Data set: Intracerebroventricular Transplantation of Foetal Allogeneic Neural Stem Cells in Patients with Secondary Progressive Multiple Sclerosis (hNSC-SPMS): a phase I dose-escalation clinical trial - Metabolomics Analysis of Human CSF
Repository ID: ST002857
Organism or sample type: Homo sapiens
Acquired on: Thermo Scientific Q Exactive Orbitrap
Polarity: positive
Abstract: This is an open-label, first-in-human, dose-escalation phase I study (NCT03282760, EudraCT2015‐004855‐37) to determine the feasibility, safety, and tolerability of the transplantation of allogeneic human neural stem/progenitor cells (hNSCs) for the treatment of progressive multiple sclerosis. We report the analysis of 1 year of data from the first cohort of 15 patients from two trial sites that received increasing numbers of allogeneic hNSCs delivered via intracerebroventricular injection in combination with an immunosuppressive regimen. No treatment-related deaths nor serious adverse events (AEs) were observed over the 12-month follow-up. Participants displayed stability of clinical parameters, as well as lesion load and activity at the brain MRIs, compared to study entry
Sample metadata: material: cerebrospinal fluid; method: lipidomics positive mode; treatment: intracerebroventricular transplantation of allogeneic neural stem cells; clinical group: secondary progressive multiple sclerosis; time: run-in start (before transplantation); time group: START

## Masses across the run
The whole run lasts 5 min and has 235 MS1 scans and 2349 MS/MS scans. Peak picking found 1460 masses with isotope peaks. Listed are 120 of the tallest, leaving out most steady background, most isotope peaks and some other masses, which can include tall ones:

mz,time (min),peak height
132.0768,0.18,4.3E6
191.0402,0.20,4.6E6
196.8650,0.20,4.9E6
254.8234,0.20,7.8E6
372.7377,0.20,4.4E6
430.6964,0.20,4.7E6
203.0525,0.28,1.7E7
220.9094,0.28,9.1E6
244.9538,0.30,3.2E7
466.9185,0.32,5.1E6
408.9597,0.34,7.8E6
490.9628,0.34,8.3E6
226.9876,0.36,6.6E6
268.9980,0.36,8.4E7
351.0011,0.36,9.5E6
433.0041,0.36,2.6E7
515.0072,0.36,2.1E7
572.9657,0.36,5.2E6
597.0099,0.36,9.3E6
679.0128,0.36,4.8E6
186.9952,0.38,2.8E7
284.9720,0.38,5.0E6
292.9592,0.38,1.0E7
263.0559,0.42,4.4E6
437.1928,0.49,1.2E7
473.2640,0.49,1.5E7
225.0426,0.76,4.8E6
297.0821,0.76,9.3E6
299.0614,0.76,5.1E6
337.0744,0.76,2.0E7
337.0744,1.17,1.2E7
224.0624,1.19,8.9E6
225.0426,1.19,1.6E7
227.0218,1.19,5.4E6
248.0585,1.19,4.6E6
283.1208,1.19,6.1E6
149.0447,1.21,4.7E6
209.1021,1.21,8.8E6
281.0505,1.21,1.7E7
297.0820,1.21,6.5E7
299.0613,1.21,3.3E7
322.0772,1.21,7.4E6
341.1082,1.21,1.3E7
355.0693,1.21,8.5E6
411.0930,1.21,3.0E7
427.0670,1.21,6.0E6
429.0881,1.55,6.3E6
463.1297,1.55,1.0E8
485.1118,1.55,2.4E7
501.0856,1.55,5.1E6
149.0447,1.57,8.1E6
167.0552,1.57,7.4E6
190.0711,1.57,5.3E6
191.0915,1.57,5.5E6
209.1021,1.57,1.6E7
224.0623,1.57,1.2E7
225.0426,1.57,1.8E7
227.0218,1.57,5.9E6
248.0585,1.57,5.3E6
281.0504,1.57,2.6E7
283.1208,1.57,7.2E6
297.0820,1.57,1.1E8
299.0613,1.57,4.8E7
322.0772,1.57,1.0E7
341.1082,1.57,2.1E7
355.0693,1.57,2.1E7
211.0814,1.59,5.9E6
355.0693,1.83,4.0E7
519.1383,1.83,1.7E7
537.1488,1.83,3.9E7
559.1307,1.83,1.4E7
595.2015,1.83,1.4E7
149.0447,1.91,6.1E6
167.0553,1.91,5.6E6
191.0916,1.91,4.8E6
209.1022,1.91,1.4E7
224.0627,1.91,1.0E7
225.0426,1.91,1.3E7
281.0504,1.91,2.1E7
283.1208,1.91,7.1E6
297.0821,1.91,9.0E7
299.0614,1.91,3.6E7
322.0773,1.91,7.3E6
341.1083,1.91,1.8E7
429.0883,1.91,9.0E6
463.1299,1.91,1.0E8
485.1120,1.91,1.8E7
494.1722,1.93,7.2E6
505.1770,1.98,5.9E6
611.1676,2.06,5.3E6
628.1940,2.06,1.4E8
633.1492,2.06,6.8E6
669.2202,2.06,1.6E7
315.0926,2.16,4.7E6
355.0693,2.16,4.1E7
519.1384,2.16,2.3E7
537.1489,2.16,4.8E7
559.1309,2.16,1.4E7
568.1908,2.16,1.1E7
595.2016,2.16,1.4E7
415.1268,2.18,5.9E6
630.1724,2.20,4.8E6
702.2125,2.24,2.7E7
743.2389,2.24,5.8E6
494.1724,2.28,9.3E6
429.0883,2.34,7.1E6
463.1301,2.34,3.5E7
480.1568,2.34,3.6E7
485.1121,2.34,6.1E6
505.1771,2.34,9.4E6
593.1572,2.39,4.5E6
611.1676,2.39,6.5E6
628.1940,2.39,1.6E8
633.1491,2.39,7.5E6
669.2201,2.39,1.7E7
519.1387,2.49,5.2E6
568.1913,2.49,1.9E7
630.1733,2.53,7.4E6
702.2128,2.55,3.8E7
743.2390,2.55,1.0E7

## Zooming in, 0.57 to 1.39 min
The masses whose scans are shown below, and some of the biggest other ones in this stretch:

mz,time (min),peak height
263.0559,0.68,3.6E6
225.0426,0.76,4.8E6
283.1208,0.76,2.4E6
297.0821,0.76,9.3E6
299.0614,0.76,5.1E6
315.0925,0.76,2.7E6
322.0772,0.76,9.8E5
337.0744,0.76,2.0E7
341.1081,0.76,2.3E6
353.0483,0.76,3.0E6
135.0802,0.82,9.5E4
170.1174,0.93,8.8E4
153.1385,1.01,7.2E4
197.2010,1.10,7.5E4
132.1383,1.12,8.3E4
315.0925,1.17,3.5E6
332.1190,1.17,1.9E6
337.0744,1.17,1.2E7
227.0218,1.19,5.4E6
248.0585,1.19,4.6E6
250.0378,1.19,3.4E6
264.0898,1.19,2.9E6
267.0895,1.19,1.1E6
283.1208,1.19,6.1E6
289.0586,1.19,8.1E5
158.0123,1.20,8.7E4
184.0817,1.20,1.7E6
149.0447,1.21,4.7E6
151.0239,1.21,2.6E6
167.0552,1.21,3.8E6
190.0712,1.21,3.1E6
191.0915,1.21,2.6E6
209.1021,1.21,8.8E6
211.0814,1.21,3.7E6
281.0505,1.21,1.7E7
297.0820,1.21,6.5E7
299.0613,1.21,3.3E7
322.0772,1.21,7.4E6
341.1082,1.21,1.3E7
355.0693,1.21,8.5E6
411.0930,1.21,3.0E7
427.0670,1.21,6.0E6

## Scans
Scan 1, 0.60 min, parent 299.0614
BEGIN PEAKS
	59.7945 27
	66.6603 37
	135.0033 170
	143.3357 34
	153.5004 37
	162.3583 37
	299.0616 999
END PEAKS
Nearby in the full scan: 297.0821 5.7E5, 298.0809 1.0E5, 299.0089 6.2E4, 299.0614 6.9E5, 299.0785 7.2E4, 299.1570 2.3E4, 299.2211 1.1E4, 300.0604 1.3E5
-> Tentative composition C12H16N2O3PS+. A better scan would help confirm this.

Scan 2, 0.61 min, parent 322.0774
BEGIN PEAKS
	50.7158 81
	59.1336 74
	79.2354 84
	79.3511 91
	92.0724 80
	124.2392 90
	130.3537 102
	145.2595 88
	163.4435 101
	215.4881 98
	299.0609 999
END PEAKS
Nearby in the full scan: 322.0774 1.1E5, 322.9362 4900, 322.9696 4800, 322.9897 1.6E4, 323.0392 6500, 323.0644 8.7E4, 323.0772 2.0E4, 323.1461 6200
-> Reads as siloxane background ion. A better scan would help confirm this. Confidence 0.93.

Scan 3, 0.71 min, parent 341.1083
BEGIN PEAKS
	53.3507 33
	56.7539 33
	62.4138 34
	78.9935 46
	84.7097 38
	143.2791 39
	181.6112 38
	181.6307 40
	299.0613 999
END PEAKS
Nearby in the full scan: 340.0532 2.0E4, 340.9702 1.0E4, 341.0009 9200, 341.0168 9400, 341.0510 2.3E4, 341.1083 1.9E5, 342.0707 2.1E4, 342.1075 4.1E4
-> Reads as siloxane background ion. A better scan would help confirm this. Confidence 0.93.

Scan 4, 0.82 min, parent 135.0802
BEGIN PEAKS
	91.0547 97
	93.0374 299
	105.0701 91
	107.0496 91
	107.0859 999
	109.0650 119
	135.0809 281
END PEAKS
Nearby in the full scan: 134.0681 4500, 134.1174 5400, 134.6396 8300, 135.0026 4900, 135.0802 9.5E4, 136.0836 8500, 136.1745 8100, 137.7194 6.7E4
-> The ion is C9H11O+. Confidence 1.00. Likely class: Benzene and substituted derivatives. May be an in-source fragment.
Fragment ions:
- 91.0547: C7H7+ (C2H4O lost)
- 105.0701: C8H9+ (CH2O lost)
- 107.0496: C7H7O+ (C2H4 lost)
- 107.0859: C8H11+ (CO lost)
- 109.0650: C7H9O+ (C2H2 lost)
- 135.0809: precursor

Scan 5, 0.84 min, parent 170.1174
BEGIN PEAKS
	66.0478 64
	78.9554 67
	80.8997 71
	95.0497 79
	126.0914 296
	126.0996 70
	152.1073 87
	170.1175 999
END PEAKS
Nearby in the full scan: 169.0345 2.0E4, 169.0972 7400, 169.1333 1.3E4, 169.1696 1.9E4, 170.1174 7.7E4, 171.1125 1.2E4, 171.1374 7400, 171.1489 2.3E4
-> The ion is C9H16NO2+. Confidence 1.00.
Fragment ions:
- 95.0497: C6H7O+ (C3H9NO lost)
- 126.0914: C7H12NO+ (C2H4O lost)
- 152.1073: C9H14NO+ (H2O lost)
- 170.1175: precursor

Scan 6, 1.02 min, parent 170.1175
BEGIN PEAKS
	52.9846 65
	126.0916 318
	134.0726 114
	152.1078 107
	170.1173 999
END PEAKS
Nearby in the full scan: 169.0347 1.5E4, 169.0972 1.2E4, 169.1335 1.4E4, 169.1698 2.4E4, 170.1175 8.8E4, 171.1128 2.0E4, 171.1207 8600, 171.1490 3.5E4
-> The ion is C9H16NO2+. Confidence 0.99.
Fragment ions:
- 126.0916: C7H12NO+ (C2H4O lost)
- 134.0726: C9H10O+•
- 152.1078: C9H14NO+ (H2O lost)
- 170.1173: precursor

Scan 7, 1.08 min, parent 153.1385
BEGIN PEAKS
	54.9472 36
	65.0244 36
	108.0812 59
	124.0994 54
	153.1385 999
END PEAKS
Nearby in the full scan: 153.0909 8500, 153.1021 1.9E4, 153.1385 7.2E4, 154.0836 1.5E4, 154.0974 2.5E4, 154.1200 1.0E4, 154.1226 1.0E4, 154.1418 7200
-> The ion is C9H17N2+. Confidence 0.97.
Fragment ions:
- 108.0812: C7H10N+ (C2H7N lost)
- 153.1385: precursor

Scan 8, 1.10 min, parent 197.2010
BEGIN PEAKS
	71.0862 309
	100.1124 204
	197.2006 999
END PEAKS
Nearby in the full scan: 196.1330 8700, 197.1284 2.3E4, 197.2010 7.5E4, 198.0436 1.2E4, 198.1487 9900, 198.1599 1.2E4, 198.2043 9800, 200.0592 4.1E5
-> The ion is C12H25N2+. Confidence 0.99.
Fragment ions:
- 71.0862: C5H11+
- 100.1124: C6H14N+ (C6H11N lost)
- 197.2006: precursor

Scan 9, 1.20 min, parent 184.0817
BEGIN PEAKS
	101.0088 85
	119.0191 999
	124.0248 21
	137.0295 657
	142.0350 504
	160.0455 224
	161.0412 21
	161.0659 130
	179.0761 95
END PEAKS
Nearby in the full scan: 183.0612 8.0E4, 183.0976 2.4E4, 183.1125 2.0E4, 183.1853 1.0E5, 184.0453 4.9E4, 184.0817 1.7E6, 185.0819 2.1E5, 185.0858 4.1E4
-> Probably not a sample metabolite as such: magnesium adduct ion, MgC7H14NO3+. Confidence 0.67.

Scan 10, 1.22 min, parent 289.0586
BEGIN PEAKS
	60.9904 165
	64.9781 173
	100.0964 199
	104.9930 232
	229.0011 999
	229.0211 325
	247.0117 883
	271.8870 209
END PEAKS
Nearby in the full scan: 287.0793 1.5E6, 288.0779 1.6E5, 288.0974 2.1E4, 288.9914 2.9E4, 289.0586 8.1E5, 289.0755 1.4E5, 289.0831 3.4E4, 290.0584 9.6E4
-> Tentative composition C11H14ClN2O5+. A better scan would help confirm this. Confidence 0.79.
Fragment ions:
- 64.9781: CH2ClO+
- 229.0011: C8H6ClN2O4+ (C3H8O lost)
- 247.0117: C8H8ClN2O5+ (C3H6 lost)

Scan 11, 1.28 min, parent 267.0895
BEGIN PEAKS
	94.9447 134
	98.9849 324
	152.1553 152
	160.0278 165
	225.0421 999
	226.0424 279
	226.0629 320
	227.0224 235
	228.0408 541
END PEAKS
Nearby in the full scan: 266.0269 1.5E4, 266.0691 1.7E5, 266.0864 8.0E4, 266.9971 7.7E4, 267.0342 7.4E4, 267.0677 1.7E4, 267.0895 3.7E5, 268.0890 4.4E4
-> Reads as siloxane background ion. Confidence 0.95.

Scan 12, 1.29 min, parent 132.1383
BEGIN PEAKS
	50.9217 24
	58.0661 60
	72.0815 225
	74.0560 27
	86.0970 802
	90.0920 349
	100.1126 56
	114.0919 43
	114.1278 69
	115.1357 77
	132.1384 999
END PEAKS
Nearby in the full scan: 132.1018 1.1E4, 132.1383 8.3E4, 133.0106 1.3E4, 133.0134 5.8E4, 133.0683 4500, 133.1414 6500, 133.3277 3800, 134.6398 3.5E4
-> The ion is C7H18NO+. Confidence 1.00. Likely class: Organonitrogen compounds.
Fragment ions:
- 58.0661: C3H8N+ (C4H10O lost)
- 72.0815: C4H10N+ (C3H8O lost)
- 86.0970: C5H12N+ (C2H6O lost)
- 90.0920: C4H12NO+ (C3H6 lost)
- 100.1126: C6H14N+ (CH4O lost)
- 114.1278: C7H16N+ (H2O lost)
- 132.1384: precursor

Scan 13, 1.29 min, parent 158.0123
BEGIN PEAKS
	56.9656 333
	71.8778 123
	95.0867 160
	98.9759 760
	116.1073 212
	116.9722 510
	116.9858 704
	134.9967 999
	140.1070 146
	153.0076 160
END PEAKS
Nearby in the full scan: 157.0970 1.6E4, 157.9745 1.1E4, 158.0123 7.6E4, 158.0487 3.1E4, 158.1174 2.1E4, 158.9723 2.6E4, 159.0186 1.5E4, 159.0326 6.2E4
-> Reads as inorganic or metal-containing ion. Confidence 0.80.

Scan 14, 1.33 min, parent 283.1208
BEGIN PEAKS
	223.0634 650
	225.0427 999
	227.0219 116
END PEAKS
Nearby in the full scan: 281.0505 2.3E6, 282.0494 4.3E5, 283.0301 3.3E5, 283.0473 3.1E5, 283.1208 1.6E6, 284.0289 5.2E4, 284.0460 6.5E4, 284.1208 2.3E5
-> Reads as siloxane background ion. Confidence 0.95.

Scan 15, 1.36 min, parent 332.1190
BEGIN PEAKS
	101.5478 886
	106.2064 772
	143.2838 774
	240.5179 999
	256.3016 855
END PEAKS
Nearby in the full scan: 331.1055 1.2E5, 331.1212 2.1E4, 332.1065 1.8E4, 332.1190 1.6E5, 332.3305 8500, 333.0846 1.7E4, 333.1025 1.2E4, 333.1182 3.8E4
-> Reads as siloxane background ion. A better scan would help confirm this. Confidence 0.93.

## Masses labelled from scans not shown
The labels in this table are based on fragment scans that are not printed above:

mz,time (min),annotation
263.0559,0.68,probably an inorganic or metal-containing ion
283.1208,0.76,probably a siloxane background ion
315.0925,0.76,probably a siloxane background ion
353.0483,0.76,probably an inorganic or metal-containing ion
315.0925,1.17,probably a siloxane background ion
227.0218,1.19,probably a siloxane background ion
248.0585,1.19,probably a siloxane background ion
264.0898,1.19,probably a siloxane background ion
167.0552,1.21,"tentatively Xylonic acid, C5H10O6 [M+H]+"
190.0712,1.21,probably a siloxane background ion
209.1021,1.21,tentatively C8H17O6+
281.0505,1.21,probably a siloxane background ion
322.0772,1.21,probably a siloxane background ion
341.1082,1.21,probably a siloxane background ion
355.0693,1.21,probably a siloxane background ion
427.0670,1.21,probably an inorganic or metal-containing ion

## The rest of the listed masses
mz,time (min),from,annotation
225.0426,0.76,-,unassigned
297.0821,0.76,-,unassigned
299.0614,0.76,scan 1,tentatively C12H16N2O3PS+
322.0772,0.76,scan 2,probably a siloxane background ion
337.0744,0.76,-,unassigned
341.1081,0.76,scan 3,probably a siloxane background ion
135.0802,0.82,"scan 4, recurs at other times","C9H11O+ (perhaps background, or a peak's tail)"
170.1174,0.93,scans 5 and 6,C9H16NO2+
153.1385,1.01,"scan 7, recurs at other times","C9H17N2+ (perhaps background, or a peak's tail)"
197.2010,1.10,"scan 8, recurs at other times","C12H25N2+ (perhaps background, or a peak's tail)"
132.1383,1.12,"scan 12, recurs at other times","C7H18NO+ (perhaps background, or a peak's tail)"
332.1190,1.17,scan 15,probably a siloxane background ion
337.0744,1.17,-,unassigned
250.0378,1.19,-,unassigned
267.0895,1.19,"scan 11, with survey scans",probably an isotope peak of 264.0898
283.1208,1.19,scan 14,probably a siloxane background ion
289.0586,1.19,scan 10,tentatively C11H14ClN2O5+
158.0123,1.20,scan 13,probably an inorganic or metal-containing ion
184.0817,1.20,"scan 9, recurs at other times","probably a magnesium adduct ion (perhaps background, or a peak's tail)"
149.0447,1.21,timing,probably [M+H-H2O]+ of the molecule that gives 167.0552 (tentatively Xylonic acid)
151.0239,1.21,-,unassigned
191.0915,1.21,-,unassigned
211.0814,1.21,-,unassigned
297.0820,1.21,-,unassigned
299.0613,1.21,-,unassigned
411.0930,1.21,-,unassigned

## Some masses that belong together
- At 1.21 min, 2 masses probably come from one molecule, tentatively Xylonic acid (C5H10O6): 167.0552 [M+H]+ and 149.0447 [M+H-H2O]+.